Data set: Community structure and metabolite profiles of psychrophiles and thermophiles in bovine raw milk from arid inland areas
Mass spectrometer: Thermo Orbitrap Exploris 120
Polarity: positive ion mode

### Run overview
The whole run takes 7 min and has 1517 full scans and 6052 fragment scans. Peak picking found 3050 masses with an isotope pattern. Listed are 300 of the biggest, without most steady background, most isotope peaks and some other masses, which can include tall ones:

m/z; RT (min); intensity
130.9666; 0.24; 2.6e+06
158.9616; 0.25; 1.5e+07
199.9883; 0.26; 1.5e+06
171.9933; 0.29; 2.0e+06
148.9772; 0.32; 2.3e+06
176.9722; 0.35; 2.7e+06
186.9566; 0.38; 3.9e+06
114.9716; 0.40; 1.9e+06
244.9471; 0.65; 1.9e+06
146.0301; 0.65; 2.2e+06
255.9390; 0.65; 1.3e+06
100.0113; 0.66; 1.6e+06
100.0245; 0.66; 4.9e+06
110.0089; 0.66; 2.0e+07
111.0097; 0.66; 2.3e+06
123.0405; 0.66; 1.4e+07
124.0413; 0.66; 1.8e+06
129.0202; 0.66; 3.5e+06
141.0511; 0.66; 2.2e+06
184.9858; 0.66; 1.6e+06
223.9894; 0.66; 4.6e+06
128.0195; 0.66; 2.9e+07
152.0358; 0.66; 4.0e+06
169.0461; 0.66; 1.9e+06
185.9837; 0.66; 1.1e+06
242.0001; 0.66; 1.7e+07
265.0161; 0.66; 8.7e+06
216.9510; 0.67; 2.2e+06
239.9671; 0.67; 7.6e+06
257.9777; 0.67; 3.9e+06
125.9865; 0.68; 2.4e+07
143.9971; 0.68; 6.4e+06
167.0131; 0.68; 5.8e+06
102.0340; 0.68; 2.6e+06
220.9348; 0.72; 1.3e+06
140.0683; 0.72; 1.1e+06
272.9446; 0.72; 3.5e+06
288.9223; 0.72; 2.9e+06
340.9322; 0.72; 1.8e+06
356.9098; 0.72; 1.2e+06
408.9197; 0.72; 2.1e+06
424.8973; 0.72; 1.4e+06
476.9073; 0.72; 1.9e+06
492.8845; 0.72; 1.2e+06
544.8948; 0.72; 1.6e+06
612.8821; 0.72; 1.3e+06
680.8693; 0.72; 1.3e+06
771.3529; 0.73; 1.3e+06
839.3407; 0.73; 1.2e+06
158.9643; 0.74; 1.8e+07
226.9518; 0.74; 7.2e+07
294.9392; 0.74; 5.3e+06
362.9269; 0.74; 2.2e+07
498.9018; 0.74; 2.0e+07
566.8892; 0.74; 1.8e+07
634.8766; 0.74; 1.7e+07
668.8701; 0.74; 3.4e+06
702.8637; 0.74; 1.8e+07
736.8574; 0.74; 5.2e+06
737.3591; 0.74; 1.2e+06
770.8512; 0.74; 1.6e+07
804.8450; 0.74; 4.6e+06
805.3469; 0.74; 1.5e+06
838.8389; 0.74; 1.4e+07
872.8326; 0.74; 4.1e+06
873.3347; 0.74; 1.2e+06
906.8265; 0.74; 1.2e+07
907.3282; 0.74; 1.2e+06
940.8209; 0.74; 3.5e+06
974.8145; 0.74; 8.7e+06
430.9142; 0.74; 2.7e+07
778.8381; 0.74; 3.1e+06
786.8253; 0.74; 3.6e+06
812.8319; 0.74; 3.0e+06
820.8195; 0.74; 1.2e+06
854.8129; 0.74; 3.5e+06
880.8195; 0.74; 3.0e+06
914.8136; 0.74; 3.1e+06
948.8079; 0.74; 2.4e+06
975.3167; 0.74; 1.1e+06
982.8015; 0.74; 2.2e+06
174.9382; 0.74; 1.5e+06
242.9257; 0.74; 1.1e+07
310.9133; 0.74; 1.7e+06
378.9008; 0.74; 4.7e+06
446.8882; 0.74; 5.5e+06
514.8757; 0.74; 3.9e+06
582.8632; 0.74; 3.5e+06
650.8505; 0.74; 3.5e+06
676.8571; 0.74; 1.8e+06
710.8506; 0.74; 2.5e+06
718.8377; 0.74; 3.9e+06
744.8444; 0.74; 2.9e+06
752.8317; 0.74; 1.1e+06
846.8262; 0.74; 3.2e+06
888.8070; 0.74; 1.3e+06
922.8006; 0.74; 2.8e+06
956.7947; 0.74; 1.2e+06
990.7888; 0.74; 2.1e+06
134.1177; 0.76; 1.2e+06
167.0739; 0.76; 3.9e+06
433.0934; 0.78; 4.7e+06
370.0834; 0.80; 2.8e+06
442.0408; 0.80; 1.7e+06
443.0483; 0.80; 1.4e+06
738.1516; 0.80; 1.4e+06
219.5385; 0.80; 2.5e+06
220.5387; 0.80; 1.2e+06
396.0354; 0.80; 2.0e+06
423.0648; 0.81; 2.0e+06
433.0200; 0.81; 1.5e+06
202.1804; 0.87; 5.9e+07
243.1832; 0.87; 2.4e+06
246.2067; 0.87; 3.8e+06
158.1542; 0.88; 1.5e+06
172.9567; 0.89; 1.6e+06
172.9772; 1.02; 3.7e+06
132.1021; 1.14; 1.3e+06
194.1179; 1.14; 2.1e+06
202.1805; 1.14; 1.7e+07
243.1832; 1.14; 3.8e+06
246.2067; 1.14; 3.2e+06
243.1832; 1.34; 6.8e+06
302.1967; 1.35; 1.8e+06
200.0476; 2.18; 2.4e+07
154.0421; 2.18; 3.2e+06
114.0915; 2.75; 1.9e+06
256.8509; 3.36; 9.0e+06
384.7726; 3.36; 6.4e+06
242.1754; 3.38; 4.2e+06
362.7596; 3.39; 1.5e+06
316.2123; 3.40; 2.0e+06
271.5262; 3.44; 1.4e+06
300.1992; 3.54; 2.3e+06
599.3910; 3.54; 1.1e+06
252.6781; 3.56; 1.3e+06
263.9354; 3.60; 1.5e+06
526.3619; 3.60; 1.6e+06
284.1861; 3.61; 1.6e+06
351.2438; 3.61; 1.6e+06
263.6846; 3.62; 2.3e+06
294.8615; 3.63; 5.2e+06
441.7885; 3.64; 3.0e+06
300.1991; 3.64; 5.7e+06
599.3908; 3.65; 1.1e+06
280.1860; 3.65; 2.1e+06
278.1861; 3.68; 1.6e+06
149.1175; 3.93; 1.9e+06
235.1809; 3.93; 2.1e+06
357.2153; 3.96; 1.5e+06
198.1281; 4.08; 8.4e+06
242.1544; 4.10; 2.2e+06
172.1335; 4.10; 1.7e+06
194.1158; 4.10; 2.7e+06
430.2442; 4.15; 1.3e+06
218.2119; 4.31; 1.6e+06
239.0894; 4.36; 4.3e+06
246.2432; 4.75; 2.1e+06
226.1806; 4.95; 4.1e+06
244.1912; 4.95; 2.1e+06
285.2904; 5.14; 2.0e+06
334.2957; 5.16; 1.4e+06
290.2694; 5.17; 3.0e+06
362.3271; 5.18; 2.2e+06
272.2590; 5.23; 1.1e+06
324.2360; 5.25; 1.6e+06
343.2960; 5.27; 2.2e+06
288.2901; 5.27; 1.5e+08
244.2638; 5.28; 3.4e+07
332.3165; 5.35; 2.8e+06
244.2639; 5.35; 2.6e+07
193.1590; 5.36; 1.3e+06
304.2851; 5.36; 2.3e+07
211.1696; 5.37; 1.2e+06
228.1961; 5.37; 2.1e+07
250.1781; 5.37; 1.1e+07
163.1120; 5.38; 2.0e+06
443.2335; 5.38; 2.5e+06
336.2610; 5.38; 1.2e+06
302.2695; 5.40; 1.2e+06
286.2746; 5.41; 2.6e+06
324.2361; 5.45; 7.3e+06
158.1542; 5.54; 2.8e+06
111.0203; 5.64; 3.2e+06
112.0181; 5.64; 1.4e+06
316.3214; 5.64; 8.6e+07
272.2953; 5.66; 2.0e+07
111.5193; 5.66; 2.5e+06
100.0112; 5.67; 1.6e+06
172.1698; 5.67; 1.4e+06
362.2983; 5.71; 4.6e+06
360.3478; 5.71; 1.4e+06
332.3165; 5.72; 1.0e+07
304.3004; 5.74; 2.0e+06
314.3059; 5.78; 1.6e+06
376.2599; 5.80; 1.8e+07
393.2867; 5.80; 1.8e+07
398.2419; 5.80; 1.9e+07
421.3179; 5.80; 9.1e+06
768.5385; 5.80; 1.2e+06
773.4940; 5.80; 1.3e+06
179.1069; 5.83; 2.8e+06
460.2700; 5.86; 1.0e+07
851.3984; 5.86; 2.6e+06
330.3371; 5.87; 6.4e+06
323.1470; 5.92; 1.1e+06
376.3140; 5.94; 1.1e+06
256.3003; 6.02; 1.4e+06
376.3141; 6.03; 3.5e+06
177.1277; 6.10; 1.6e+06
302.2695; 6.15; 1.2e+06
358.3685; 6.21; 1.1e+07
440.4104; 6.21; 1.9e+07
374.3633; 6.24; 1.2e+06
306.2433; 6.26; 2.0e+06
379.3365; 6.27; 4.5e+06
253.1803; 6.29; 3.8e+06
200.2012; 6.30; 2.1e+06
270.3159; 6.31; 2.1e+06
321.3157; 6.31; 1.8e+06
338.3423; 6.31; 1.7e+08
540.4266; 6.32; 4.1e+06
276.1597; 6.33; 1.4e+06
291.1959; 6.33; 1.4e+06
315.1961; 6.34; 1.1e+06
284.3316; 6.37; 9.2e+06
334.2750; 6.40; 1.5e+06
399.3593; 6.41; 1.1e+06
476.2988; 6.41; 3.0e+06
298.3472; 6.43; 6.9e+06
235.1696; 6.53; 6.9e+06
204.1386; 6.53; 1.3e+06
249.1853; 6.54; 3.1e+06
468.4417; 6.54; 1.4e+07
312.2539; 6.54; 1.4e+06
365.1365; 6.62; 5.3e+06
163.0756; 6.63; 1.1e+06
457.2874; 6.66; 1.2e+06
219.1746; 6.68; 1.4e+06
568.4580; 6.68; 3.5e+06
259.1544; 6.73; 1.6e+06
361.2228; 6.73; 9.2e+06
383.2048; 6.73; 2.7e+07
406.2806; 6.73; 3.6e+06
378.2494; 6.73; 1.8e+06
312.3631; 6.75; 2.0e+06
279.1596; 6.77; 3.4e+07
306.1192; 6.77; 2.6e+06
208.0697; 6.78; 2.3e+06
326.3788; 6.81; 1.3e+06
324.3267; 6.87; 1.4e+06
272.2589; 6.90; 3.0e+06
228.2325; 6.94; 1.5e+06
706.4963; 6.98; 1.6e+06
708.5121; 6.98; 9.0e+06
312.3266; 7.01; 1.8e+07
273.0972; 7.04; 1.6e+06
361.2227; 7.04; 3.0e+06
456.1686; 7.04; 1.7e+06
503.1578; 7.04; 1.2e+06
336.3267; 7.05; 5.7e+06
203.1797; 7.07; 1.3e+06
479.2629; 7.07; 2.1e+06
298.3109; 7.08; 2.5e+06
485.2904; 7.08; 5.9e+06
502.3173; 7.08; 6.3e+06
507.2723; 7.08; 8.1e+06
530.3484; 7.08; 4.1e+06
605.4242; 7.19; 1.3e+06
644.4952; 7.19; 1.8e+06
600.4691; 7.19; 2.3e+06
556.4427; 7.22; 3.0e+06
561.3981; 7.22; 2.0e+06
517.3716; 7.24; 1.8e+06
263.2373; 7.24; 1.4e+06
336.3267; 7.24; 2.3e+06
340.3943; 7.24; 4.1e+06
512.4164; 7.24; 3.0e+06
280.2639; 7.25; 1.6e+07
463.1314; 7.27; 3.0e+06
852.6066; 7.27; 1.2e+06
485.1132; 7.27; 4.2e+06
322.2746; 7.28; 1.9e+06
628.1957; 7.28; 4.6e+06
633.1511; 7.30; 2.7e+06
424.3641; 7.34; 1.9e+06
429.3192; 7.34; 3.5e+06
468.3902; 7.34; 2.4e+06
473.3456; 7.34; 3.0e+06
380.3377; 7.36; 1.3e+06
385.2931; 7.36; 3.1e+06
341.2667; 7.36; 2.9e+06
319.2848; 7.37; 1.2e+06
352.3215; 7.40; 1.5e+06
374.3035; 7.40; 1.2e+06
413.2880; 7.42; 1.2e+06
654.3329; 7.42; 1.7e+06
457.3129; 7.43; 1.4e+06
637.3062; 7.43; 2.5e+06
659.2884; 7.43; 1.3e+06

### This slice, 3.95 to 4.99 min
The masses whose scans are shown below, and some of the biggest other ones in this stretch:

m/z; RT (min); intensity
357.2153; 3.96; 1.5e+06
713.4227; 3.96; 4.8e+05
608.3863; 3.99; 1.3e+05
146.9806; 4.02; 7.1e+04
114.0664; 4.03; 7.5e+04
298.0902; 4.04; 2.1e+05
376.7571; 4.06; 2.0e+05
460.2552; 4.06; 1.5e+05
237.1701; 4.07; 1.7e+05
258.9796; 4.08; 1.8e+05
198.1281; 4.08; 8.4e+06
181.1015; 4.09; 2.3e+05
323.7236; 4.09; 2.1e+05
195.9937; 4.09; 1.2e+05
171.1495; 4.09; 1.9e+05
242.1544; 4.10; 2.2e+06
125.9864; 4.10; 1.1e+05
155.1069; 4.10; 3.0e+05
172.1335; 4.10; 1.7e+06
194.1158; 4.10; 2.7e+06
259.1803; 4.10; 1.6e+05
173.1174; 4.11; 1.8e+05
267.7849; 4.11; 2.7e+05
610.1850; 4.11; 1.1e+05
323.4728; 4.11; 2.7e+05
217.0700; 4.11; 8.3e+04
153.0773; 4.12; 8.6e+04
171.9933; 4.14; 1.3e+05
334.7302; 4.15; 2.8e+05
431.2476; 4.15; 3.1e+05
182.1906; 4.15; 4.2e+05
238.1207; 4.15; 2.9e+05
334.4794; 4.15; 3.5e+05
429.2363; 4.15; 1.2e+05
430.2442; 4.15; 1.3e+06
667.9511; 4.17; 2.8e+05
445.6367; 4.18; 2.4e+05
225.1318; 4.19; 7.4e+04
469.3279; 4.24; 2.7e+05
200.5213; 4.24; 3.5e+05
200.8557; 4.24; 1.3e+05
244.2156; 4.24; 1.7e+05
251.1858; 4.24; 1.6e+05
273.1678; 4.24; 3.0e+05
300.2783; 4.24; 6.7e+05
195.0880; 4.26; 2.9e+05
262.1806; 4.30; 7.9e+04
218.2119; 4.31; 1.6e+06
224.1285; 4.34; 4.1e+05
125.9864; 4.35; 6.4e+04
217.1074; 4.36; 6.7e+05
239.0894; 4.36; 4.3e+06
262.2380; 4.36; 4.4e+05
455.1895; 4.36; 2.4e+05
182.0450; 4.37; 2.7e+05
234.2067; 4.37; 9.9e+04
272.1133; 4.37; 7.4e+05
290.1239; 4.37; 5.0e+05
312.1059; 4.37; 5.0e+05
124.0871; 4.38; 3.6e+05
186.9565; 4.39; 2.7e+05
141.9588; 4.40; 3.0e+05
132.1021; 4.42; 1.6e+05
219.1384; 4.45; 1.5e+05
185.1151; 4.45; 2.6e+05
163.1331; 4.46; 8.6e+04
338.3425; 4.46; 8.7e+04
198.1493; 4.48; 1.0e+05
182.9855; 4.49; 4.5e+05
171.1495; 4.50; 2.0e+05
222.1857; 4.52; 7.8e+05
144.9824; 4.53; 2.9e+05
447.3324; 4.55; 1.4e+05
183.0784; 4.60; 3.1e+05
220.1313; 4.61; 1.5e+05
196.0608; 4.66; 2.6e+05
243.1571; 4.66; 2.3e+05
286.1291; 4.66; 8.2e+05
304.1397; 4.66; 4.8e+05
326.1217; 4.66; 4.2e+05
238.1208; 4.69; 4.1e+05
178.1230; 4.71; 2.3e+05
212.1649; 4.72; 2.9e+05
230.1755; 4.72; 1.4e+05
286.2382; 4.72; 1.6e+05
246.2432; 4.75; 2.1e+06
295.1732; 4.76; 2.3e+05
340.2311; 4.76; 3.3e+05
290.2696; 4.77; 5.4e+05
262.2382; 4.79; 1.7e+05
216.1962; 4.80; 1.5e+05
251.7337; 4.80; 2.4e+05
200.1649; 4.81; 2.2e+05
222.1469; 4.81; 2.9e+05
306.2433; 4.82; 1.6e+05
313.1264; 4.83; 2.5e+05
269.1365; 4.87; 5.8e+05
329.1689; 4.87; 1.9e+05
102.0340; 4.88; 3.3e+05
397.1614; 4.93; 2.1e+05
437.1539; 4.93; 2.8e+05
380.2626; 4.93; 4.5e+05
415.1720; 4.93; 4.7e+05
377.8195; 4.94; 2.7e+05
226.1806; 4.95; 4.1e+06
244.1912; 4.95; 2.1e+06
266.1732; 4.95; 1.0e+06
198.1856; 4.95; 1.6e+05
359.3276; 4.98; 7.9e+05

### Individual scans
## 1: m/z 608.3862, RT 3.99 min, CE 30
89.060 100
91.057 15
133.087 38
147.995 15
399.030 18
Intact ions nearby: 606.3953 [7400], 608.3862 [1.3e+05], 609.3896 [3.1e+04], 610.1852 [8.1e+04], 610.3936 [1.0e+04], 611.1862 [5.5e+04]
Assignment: [M+NH4]+ of C26H54O14, probably HO-PEG13-OH, OCCOCCOCCOCCOCCOCCOCCOCCOCCOCCOCCOCCOCCO. Likely class: Organooxygen compounds.
Fragment ions: 89.060: C4H9O2+ (piece *CCOCCO) | 133.087: C6H13O3+ (piece *CCOCCOCCO)
Possible structures for C26H54O14 [M+NH4]+ (probability): HO-PEG13-OH, OCCOCCOCCOCCOCCOCCOCCOCCOCCOCCOCCOCCOCCO 89% | not listed 11%

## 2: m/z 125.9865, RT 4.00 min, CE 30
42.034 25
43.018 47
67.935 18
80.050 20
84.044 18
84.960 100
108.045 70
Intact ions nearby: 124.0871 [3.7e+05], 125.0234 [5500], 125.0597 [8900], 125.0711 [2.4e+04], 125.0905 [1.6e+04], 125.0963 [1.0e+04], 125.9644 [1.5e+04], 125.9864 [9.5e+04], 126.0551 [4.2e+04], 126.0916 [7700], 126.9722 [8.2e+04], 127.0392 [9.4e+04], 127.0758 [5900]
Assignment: Reads as inorganic or metal-containing ion.

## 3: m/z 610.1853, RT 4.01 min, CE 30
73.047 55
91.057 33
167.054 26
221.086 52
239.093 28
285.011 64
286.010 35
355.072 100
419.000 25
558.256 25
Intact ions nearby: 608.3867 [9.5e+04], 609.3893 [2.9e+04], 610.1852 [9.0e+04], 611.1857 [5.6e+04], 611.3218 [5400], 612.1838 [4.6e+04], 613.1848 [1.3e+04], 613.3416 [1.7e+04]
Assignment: Reads as siloxane background ion. This scan alone may not settle the call.

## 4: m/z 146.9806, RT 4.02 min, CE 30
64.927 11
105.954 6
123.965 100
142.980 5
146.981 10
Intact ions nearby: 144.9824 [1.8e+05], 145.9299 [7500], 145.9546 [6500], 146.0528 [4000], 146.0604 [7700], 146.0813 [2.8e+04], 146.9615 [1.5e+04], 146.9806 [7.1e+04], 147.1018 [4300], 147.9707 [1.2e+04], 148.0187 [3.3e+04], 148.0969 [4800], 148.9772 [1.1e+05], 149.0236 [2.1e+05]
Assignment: Probably not a sample metabolite as such: magnesium adduct ion, MgC2H4N2O2Cl+.

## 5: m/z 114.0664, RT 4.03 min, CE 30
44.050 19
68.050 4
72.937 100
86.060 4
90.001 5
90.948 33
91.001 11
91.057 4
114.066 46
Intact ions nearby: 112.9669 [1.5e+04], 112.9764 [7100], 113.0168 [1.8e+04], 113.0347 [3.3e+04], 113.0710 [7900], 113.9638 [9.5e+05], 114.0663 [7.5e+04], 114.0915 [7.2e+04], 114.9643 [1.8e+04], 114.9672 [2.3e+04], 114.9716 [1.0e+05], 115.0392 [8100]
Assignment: Ion formula probably C4H8N3O+. This spectrum alone may not be enough to confirm it. The spectrum may be mixed.

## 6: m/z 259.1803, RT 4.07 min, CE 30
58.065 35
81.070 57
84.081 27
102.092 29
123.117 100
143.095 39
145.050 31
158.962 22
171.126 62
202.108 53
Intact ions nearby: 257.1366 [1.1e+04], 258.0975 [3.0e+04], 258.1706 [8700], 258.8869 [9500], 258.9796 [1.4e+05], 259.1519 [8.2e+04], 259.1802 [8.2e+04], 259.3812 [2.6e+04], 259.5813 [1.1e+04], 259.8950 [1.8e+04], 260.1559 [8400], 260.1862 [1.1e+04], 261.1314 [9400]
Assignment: Ion formula probably C16H23N2O+. Another ion of the same compound would help confirm this. The spectrum may be mixed.
Fragment ions: 58.065: C3H8N+ | 81.070: C6H9+ | 84.081: C5H10N+ | 102.092: C5H12NO+ | 123.117: C9H15+

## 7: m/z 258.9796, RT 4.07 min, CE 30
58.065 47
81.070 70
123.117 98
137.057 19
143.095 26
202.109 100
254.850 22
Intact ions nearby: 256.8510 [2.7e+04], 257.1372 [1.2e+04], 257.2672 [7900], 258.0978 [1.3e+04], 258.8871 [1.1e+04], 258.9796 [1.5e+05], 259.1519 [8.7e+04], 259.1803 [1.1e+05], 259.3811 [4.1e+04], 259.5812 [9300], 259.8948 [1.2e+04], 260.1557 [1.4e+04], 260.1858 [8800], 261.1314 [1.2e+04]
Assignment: By mass alone: 58.065 C3H8N+. The spectrum may be mixed.

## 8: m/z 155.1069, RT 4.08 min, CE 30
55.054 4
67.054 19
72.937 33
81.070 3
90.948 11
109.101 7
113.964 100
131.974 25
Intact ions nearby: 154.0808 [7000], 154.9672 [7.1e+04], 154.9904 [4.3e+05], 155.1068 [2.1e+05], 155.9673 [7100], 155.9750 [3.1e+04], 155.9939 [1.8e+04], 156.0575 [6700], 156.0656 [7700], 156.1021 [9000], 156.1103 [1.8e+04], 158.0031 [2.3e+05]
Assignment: Likely formula C9H14O2 ([M+H]+, ion C9H15O2+). Much of the strong signal is not assigned to this ion. The spectrum may be mixed.

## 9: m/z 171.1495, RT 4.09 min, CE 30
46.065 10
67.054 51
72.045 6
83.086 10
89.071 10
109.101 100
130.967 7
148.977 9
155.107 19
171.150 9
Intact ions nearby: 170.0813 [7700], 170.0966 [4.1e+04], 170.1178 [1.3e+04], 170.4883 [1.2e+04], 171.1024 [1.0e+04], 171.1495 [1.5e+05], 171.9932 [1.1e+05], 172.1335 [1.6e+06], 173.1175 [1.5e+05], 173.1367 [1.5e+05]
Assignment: Likely formula C9H18N2O ([M+H]+, ion C9H19N2O+).
Fragment ions: 46.065: C2H8N+ | 67.054: C5H7+ | 72.045: C3H6NO+ (loss of C6H13N) | 83.086: C6H11+ (loss of C3H8N2O) | 89.071: C3H9N2O+ (loss of C6H10) | 109.101: C8H13+ (loss of CH6N2O) | 171.150: C9H19N2O+ precursor

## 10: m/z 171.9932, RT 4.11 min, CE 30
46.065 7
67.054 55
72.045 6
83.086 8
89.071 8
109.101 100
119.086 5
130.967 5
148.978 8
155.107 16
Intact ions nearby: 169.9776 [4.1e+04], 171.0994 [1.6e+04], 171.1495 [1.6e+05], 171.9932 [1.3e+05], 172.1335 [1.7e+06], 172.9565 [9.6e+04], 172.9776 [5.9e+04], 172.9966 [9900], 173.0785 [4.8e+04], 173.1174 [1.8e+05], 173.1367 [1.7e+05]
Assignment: Reads as inorganic or metal-containing ion. This scan alone may not settle the call. The spectrum may be mixed.

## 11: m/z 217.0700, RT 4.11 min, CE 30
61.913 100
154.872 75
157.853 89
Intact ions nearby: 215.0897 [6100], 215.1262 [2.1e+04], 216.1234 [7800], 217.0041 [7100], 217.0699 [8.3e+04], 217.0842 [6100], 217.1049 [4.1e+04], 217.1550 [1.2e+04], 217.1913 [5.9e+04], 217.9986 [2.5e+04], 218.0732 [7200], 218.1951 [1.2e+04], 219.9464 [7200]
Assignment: Ion formula C8H10N4NaO2+; adduct and structure open. Another ion of the same compound would help confirm this. Much of the strong signal is not assigned to this ion. The spectrum may be mixed.

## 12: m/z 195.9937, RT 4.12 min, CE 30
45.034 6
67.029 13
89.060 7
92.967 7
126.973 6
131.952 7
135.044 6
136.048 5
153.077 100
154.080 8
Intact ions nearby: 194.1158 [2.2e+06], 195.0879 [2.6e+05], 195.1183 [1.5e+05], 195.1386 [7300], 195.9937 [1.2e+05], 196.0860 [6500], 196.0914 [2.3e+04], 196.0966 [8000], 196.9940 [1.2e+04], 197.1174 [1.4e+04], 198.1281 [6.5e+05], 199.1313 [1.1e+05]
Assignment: No confident match or formula.

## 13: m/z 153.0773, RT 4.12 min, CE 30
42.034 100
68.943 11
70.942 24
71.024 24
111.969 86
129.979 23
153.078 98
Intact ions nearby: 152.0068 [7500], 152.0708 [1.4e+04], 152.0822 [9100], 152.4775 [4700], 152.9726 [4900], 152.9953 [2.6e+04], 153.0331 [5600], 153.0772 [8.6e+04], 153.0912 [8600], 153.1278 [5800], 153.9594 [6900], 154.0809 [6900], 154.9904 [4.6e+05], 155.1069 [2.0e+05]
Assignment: Ion formula C6H9N4O+; adduct and structure open. May be an in-source fragment.

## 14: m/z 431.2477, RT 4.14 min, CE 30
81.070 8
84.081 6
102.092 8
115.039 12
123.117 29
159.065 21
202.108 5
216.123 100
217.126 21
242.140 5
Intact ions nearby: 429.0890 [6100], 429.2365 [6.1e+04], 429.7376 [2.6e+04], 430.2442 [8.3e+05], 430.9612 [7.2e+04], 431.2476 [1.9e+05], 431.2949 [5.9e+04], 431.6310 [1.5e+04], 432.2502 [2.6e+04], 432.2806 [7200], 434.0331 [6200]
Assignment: [M+H]+ of C21H35NO8, probably COC(=O)CCC(=O)OCCN1C(C)(C)CC(OC(=O)CCC(=O)OC)CC1(C)C. What was isolated is the M+1 isotope of that ion.

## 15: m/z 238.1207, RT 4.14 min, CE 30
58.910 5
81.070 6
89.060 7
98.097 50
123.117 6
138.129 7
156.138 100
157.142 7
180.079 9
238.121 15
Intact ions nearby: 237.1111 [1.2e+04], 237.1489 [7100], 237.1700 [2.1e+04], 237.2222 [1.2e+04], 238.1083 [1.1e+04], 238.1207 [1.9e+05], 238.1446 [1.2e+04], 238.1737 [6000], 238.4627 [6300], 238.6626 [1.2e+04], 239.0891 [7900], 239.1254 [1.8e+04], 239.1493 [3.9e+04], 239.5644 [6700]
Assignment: Formula candidates: C9H21NO4P+, score 0.86. Under C9H21NO4P+: peaks explained: 180.079 C6H15NO3P+, 156.138 C9H18NO+, 138.129 C9H16N+, 123.117 C9H15+, 98.097 C6H12N+, 81.070 C6H9+.

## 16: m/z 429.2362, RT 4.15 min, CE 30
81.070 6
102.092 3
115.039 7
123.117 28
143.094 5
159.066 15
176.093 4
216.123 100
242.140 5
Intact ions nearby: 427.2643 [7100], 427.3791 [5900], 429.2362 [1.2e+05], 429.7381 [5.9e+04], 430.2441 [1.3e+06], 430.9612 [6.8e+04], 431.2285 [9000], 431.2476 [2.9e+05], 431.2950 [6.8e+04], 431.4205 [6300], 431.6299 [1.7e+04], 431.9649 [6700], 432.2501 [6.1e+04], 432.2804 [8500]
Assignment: By mass alone: 159.066 C7H11O4+, 123.117 C9H15+, 115.039 C5H7O3+, 81.070 C6H9+.

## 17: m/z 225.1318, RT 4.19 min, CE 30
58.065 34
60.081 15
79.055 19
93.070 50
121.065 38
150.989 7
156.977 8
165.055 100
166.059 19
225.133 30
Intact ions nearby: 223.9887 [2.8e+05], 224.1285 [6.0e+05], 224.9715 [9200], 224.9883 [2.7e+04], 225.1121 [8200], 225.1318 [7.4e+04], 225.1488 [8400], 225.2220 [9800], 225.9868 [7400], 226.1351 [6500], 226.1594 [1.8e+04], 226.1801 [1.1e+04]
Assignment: Ion formula C12H18NO3+; adduct and structure open. What was isolated is the M+1 isotope of that ion. The spectrum may be mixed.

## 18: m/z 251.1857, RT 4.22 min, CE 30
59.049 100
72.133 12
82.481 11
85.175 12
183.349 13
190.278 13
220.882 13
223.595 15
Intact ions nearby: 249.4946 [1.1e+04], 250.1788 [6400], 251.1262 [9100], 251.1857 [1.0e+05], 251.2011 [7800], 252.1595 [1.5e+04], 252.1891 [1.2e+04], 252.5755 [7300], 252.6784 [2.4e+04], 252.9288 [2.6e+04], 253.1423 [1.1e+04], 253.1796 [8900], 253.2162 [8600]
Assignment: Ion formula C12H27O5+; adduct and structure open. This scan alone may not settle the call.
Fragment ions: 59.049: C3H7O+
Possible structures for C12H26O5 [M+H]+ (probability): Tetrapropylene glycol, CC(O)COC(C)COC(C)COC(C)CO 30% | CC(O)COC(C)COCC(C)OCC(C)O 3% | not listed 67%

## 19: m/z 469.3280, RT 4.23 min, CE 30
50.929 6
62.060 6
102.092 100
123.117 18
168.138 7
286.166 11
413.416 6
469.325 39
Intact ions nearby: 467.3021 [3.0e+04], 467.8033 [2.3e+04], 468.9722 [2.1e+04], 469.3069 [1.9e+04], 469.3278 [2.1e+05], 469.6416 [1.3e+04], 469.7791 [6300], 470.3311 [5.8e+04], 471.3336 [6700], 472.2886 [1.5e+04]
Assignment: Ion formula probably C25H45N2O6+.
Fragment ions: 62.060: C2H8NO+ | 102.092: C5H12NO+ | 123.117: C9H15+ | 168.138: C10H18NO+ | 286.166: C14H24NO5+ | 469.325: C25H45N2O6+ precursor

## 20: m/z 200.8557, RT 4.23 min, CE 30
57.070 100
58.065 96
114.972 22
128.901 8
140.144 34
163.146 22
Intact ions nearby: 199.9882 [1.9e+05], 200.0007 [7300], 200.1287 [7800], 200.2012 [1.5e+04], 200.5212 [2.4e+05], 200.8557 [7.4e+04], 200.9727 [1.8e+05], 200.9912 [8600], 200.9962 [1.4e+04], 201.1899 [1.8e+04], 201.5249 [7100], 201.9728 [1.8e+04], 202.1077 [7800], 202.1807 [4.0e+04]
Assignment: Unassigned. The spectrum may be mixed.

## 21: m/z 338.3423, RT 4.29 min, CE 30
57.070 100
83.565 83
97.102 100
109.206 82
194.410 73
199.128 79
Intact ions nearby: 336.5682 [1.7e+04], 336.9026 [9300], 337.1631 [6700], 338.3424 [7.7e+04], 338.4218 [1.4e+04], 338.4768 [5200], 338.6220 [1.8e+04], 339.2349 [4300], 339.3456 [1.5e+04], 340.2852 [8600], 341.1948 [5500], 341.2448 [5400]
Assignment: Ion formula C22H44NO+; adduct and structure open. Much of the strong signal is not assigned to this ion.

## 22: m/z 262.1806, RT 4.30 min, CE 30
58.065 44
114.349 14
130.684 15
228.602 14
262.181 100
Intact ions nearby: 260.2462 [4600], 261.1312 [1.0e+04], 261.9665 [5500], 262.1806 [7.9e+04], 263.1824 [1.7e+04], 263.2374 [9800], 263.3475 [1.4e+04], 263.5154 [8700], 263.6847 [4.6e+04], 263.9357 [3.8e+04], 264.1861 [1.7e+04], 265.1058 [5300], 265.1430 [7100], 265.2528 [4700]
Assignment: Ion formula C16H24NO2+; adduct and structure open. This scan alone may not settle the call.
Fragment ions: 58.065: C3H8N+ | 262.181: C16H24NO2+ precursor

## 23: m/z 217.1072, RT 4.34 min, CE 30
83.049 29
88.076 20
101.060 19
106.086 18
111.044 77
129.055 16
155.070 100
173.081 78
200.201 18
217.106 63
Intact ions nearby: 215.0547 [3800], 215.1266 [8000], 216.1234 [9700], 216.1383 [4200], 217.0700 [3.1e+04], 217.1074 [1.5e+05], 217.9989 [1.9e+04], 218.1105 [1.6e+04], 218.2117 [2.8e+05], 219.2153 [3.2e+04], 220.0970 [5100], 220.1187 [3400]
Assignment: By mass alone: 173.081 C8H13O4+, 155.070 C8H11O3+, 129.055 C6H9O3+, 111.044 C6H7O2+, 106.086 C4H12NO2+, 101.060 C5H9O2+, 88.076 C4H10NO+, 83.049 C5H7O+.

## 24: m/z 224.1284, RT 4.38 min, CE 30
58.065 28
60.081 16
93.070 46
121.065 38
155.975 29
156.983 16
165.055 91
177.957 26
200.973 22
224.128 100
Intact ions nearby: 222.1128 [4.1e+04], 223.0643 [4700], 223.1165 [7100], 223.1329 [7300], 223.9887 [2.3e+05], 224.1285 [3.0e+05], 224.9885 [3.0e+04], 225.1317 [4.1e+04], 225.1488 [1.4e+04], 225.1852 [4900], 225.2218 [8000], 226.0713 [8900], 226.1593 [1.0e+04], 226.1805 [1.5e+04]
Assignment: Ion formula C12H18NO3+; adduct and structure open.
Fragment ions: 58.065: C3H8N+ | 60.081: C3H10N+ | 93.070: C7H9+ | 121.065: C8H9O+ | 165.055: C9H9O3+ (loss of C3H9N) | 224.128: C12H18NO3+ precursor

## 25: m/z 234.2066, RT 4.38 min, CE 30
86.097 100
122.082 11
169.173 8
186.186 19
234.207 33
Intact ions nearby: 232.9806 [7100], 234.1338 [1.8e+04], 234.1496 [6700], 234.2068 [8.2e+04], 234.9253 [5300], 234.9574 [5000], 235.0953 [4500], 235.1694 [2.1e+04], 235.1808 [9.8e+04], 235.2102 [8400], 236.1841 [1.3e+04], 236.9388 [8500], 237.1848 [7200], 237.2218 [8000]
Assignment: Likely formula C12H27NO3 ([M+H]+, ion C12H28NO3+).
Fragment ions: 86.097: C5H12N+ | 122.082: C4H12NO3+ | 186.186: C11H24NO+ (loss of CH4O2) | 234.207: C12H28NO3+ precursor

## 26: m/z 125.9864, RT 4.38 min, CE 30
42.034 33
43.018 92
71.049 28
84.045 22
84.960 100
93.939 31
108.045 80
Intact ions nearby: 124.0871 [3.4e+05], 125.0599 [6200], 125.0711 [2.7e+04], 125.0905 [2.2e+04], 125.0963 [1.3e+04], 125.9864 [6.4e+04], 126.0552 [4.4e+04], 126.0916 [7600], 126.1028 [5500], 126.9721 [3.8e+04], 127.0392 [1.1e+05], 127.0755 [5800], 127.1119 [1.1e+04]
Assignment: Reads as inorganic or metal-containing ion.

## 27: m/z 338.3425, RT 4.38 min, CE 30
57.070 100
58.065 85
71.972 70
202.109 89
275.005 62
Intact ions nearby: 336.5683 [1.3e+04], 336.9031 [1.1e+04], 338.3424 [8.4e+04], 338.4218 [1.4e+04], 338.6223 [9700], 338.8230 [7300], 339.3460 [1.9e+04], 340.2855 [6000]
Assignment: Ion formula probably C22H44NO+. Much of the strong signal is not assigned to this ion.

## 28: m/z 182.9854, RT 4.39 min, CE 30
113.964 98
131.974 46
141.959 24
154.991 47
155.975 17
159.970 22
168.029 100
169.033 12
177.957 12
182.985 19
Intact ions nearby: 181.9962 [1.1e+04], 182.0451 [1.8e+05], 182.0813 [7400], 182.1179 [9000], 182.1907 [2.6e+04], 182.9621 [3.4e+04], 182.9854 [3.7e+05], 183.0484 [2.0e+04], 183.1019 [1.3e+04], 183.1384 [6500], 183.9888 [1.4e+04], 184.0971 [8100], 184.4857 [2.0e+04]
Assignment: Mass differences fit HCN to 155.975, CO to 154.991.

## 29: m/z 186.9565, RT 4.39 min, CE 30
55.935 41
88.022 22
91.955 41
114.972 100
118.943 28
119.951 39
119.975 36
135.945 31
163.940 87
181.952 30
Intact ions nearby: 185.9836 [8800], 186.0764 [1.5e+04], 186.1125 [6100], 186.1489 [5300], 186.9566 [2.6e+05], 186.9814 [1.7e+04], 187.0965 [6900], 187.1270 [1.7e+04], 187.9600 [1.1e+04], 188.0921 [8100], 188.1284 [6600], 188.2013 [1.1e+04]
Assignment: Reads as inorganic or metal-containing ion.

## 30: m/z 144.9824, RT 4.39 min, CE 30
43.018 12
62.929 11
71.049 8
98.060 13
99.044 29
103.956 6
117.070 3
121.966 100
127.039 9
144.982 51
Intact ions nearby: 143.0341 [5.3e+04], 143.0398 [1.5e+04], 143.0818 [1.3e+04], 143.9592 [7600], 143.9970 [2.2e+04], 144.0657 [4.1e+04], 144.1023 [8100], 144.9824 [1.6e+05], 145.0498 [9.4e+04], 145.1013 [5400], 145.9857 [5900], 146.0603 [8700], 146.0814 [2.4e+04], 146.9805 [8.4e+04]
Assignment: Reads as inorganic or metal-containing ion. This scan alone may not settle the call.

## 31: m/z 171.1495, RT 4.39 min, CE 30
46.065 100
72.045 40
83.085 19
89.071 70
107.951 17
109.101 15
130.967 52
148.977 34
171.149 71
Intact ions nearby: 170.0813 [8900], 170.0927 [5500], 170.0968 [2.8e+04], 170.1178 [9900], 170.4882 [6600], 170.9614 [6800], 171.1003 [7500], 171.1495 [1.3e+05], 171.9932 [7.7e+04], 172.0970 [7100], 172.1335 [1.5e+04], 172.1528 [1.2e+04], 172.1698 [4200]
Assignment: [M+H]+ of C9H18N2O, probably 3-Cyclohexyl-1,1-dimethylurea, CN(C)C(=O)NC1CCCCC1.
Fragment ions: 46.065: C2H8N+ | 72.045: C3H6NO+ (loss of C6H13N) | 83.085: C6H11+ (piece *C1CCCCC1) | 89.071: C3H9N2O+ (loss of C6H10) | 109.101: C8H13+ (loss of CH6N2O) | 171.149: C9H19N2O+ precursor
Possible structures for C9H18N2O [M+H]+ (probability): 3-Cyclohexyl-1,1-dimethylurea, CN(C)C(=O)NC1CCCCC1 86% | not listed 14%

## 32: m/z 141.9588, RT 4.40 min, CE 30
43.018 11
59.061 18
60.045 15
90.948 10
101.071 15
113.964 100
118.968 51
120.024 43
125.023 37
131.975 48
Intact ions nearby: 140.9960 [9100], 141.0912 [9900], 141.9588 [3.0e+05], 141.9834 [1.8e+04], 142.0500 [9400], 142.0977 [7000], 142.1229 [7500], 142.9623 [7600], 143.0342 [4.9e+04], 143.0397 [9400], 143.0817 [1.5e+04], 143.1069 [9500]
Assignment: Reads as inorganic or metal-containing ion.

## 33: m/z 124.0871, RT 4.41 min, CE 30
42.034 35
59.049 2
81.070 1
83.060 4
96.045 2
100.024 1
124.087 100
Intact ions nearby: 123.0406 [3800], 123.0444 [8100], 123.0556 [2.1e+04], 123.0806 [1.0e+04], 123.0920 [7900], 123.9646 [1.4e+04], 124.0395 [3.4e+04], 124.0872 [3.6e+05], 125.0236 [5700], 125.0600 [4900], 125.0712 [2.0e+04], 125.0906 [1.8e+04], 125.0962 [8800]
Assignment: Ion formula C6H10N3+; adduct and structure open.
Fragment ions: 42.034: C2H4N+ (loss of C4H6N2) | 83.060: C4H7N2+ (loss of C2H3N) | 124.087: C6H10N3+ precursor

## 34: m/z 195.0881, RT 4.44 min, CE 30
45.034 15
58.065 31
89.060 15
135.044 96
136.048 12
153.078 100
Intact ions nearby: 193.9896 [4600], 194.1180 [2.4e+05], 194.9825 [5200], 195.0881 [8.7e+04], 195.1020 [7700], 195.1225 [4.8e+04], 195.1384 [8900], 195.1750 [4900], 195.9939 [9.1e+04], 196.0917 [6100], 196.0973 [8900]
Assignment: Ion formula C8H11N4O2+; adduct and structure open.
Fragment ions: 45.034: C2H5O+ | 58.065: C3H8N+ | 153.078: C6H9N4O+ (loss of C2H2O)

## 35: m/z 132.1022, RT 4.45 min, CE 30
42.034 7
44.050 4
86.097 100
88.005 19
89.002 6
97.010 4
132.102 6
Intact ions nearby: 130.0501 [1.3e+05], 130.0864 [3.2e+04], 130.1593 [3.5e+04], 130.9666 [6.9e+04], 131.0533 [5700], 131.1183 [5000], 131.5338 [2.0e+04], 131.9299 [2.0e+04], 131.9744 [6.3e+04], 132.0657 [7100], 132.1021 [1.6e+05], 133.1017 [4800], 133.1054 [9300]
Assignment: Likely formula C6H13NO2 ([M+H]+, ion C6H14NO2+).
Fragment ions: 42.034: C2H4N+ (loss of C4H10O2) | 44.050: C2H6N+ (loss of C4H8O2) | 86.097: C5H12N+ (loss of CH2O2) | 132.102: C6H14NO2+ precursor
Possible structures for C6H13NO2 [M+H]+ (probability): Leucine, CC(C)CC(N)C(=O)O 13% | Isoleucine, CCC(C)C(N)C(=O)O 6% | Norleucine, CCCCC(N)C(=O)O 4% | not listed 77%

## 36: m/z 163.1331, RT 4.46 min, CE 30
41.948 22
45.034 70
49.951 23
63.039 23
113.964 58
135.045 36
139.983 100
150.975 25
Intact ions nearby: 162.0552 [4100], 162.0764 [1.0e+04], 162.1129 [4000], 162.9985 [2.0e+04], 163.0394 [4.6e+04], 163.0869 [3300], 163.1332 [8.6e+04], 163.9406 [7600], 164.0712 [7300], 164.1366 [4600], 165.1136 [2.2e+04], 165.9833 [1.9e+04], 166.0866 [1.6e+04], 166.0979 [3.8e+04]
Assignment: Ion formula probably C8H19O3+. This scan alone may not settle the call. Much of the strong signal is not assigned to this ion.

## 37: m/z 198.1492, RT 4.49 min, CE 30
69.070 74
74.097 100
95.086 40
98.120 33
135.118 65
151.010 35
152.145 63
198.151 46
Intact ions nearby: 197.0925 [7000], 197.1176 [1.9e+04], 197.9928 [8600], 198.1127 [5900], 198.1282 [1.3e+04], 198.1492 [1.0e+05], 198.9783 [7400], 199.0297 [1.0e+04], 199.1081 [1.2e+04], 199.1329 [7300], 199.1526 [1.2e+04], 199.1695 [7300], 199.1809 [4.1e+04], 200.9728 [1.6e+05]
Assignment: Ion formula C11H20NO2+; adduct and structure open.
Fragment ions: 69.070: C5H9+ | 74.097: C4H12N+ | 95.086: C7H11+ | 135.118: C10H15+ (loss of CH5NO2) | 198.151: C11H20NO2+ precursor
Possible structures for C11H19NO2 [M+H]+ (probability): 4-cyclohexylpyrrolidine-2-carboxylic acid, O=C(O)C1CC(C2CCCCC2)CN1 17% | CC1CC(C(=O)O)NC2CCCCC12 4% | not listed 79%

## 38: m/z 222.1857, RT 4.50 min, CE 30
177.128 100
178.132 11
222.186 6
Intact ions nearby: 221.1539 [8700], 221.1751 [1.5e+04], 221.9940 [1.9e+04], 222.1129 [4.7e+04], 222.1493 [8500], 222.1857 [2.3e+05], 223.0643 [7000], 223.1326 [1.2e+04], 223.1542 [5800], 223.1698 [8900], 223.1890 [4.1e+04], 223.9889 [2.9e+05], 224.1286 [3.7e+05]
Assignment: Ion formula C14H24NO+; adduct and structure open.
Fragment ions: 177.128: C12H17O+ (loss of C2H7N) | 222.186: C14H24NO+ precursor

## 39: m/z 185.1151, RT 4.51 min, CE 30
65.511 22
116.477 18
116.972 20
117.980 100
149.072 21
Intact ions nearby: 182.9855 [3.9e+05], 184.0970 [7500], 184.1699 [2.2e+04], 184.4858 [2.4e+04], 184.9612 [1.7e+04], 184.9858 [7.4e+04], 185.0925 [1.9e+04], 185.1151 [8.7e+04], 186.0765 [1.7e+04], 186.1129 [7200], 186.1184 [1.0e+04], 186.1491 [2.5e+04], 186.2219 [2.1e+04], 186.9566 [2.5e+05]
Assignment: Ion formula probably C8H18NaO3+. Another ion of the same compound would help confirm this. Much of the strong signal is not assigned to this ion. The spectrum may be mixed.

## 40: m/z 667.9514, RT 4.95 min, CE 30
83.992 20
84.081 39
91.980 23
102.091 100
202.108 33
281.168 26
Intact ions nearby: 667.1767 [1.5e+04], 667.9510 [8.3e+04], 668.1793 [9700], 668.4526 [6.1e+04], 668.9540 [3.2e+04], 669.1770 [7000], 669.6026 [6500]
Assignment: By mass alone: 102.091 C5H12NO+, 84.081 C5H10N+. Possible markers: 84.081 (lysine or pipecolate immonium). The spectrum may be mixed.

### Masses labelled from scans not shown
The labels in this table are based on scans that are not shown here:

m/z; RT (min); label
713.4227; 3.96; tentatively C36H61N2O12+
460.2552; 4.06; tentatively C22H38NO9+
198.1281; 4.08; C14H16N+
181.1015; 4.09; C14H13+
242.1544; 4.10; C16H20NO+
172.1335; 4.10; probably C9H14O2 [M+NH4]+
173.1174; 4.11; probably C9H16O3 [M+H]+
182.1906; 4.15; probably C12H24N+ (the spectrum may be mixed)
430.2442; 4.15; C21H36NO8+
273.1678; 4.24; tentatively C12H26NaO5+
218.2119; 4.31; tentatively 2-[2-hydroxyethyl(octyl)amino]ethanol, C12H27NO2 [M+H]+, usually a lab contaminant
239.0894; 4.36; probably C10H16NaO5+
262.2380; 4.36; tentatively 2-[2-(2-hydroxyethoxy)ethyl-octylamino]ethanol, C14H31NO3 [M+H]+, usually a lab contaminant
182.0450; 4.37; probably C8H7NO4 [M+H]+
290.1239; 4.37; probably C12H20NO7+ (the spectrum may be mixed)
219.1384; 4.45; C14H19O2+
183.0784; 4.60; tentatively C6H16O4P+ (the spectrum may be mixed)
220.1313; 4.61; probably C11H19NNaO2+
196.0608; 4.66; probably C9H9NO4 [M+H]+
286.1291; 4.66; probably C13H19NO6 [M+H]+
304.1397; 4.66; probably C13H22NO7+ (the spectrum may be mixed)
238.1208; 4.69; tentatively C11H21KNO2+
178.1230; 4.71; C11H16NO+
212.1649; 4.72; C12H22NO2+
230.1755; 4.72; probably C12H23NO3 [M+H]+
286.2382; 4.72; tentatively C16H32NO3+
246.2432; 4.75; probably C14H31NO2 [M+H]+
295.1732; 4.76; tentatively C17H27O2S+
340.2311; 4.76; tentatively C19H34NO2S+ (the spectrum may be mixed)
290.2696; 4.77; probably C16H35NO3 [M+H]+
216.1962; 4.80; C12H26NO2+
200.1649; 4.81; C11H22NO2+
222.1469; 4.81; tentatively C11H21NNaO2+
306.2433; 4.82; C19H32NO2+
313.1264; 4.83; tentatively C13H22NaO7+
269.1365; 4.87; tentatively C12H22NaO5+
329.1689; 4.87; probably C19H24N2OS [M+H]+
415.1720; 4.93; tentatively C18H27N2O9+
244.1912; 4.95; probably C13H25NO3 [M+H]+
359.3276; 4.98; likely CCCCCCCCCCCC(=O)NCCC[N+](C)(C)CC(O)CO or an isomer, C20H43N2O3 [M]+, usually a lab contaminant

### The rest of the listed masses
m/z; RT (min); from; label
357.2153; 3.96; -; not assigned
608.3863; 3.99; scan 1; likely HO-PEG13-OH, C26H54O14 [M+NH4]+, usually a lab contaminant
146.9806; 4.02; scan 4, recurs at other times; probably a magnesium adduct ion (perhaps background, or a peak's tail)
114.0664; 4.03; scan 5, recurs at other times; tentatively C4H8N3O+ (the spectrum may be mixed) (perhaps background, or a peak's tail)
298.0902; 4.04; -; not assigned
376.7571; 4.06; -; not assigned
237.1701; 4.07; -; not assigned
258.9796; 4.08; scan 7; not assigned
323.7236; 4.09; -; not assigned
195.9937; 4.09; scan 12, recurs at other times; not assigned (perhaps background, or a peak's tail)
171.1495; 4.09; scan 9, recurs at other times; probably C9H18N2O [M+H]+ (perhaps background, or a peak's tail)
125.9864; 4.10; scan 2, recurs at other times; probably an inorganic or metal-containing ion (perhaps background, or a peak's tail)
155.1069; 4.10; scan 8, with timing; probably [M+H]+ of the molecule that gives 172.1335 (C9H14O2)
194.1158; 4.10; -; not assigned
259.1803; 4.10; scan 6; tentatively C16H23N2O+ (the spectrum may be mixed)
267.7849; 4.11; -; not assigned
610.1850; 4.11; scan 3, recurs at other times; probably a siloxane background ion (perhaps background, or a peak's tail)
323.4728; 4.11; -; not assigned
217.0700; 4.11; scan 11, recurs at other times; probably C8H10N4NaO2+ (the spectrum may be mixed) (perhaps background, or a peak's tail)
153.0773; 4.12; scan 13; probably C6H9N4O+
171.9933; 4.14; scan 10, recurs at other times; probably an inorganic or metal-containing ion (perhaps background, or a peak's tail)
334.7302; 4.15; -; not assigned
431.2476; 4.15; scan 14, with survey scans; probably an isotope peak of 430.2442
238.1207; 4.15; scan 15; not assigned
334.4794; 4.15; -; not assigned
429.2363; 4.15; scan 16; not assigned
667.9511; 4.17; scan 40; not assigned
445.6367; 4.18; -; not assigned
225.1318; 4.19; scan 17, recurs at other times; perhaps an isotope peak of C12H18NO3+ (perhaps background, or a peak's tail)
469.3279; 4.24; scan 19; tentatively C25H45N2O6+
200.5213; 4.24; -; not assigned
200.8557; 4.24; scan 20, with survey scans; probably an isotope peak of 200.5213
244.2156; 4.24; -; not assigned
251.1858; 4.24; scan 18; probably C12H27O5+
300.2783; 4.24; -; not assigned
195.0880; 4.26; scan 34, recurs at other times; C8H11N4O2+ (perhaps background, or a peak's tail)
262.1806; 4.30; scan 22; probably C16H24NO2+
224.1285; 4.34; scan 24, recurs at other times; C12H18NO3+ (perhaps background, or a peak's tail)
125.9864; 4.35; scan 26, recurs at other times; probably an inorganic or metal-containing ion (perhaps background, or a peak's tail)
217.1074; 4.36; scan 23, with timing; probably [M+H]+ of the molecule that gives 239.0894 (C10H16O5)
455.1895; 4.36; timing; probably [2M+Na]+ of the molecule that gives 239.0894 (C10H16O5)
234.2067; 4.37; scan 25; probably C12H27NO3 [M+H]+
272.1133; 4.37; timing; probably [M+H-H2O]+ of the molecule that gives 290.1239 (C12H19NO7)
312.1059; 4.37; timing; probably [M+Na]+ of the molecule that gives 290.1239 (C12H19NO7)
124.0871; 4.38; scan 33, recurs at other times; C6H10N3+ (perhaps background, or a peak's tail)
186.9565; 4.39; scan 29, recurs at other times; probably an inorganic or metal-containing ion (perhaps background, or a peak's tail)
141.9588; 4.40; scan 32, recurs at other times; probably an inorganic or metal-containing ion (perhaps background, or a peak's tail)
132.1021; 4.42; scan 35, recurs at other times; probably C6H13NO2 [M+H]+ (perhaps background, or a peak's tail)
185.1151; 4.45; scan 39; tentatively C8H18NaO3+ (the spectrum may be mixed)
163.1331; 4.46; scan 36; tentatively C8H19O3+ (the spectrum may be mixed)
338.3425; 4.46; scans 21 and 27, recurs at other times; probably C22H44NO+ (the spectrum may be mixed) (perhaps background, or a peak's tail)
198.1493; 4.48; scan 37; C11H20NO2+
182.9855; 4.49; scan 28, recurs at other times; not assigned (perhaps background, or a peak's tail)
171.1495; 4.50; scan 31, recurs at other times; likely 3-Cyclohexyl-1,1-dimethylurea, C9H18N2O [M+H]+ (perhaps background, or a peak's tail)
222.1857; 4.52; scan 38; C14H24NO+
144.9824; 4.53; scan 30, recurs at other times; probably an inorganic or metal-containing ion (perhaps background, or a peak's tail)
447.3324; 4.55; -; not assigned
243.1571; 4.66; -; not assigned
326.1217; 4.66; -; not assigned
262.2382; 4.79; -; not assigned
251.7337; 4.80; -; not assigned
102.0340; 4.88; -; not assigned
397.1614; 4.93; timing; probably [M+H-H2O]+ of the molecule that gives 415.1720 (tentatively C18H26N2O9)
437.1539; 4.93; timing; probably [M+Na]+ of the molecule that gives 415.1720 (tentatively C18H26N2O9)
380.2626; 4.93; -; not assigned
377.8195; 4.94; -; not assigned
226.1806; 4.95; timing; probably [M+H-H2O]+ of the molecule that gives 244.1912 (C13H25NO3)
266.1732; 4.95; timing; probably [M+Na]+ of the molecule that gives 244.1912 (C13H25NO3)
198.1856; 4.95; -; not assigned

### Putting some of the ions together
- At 4.10 min, 2 masses probably come from one molecule, C9H14O2: 172.1335 [M+NH4]+ and 155.1069 [M+H]+.
- At 4.36 min, 3 masses probably come from one molecule, C10H16O5: 239.0894 [M+Na]+, 217.1074 [M+H]+ and 455.1895 [2M+Na]+.
- At 4.37 min, 3 masses probably come from one molecule, C12H19NO7: 290.1239 [M+H]+, 312.1059 [M+Na]+ and 272.1133 [M+H-H2O]+.
- At 4.93 min, 3 masses probably come from one molecule, C18H26N2O9: 415.1720 [M+H]+, 437.1539 [M+Na]+ and 397.1614 [M+H-H2O]+.
- At 4.95 min, 3 masses probably come from one molecule, C13H25NO3: 244.1912 [M+H]+, 266.1732 [M+Na]+ and 226.1806 [M+H-H2O]+.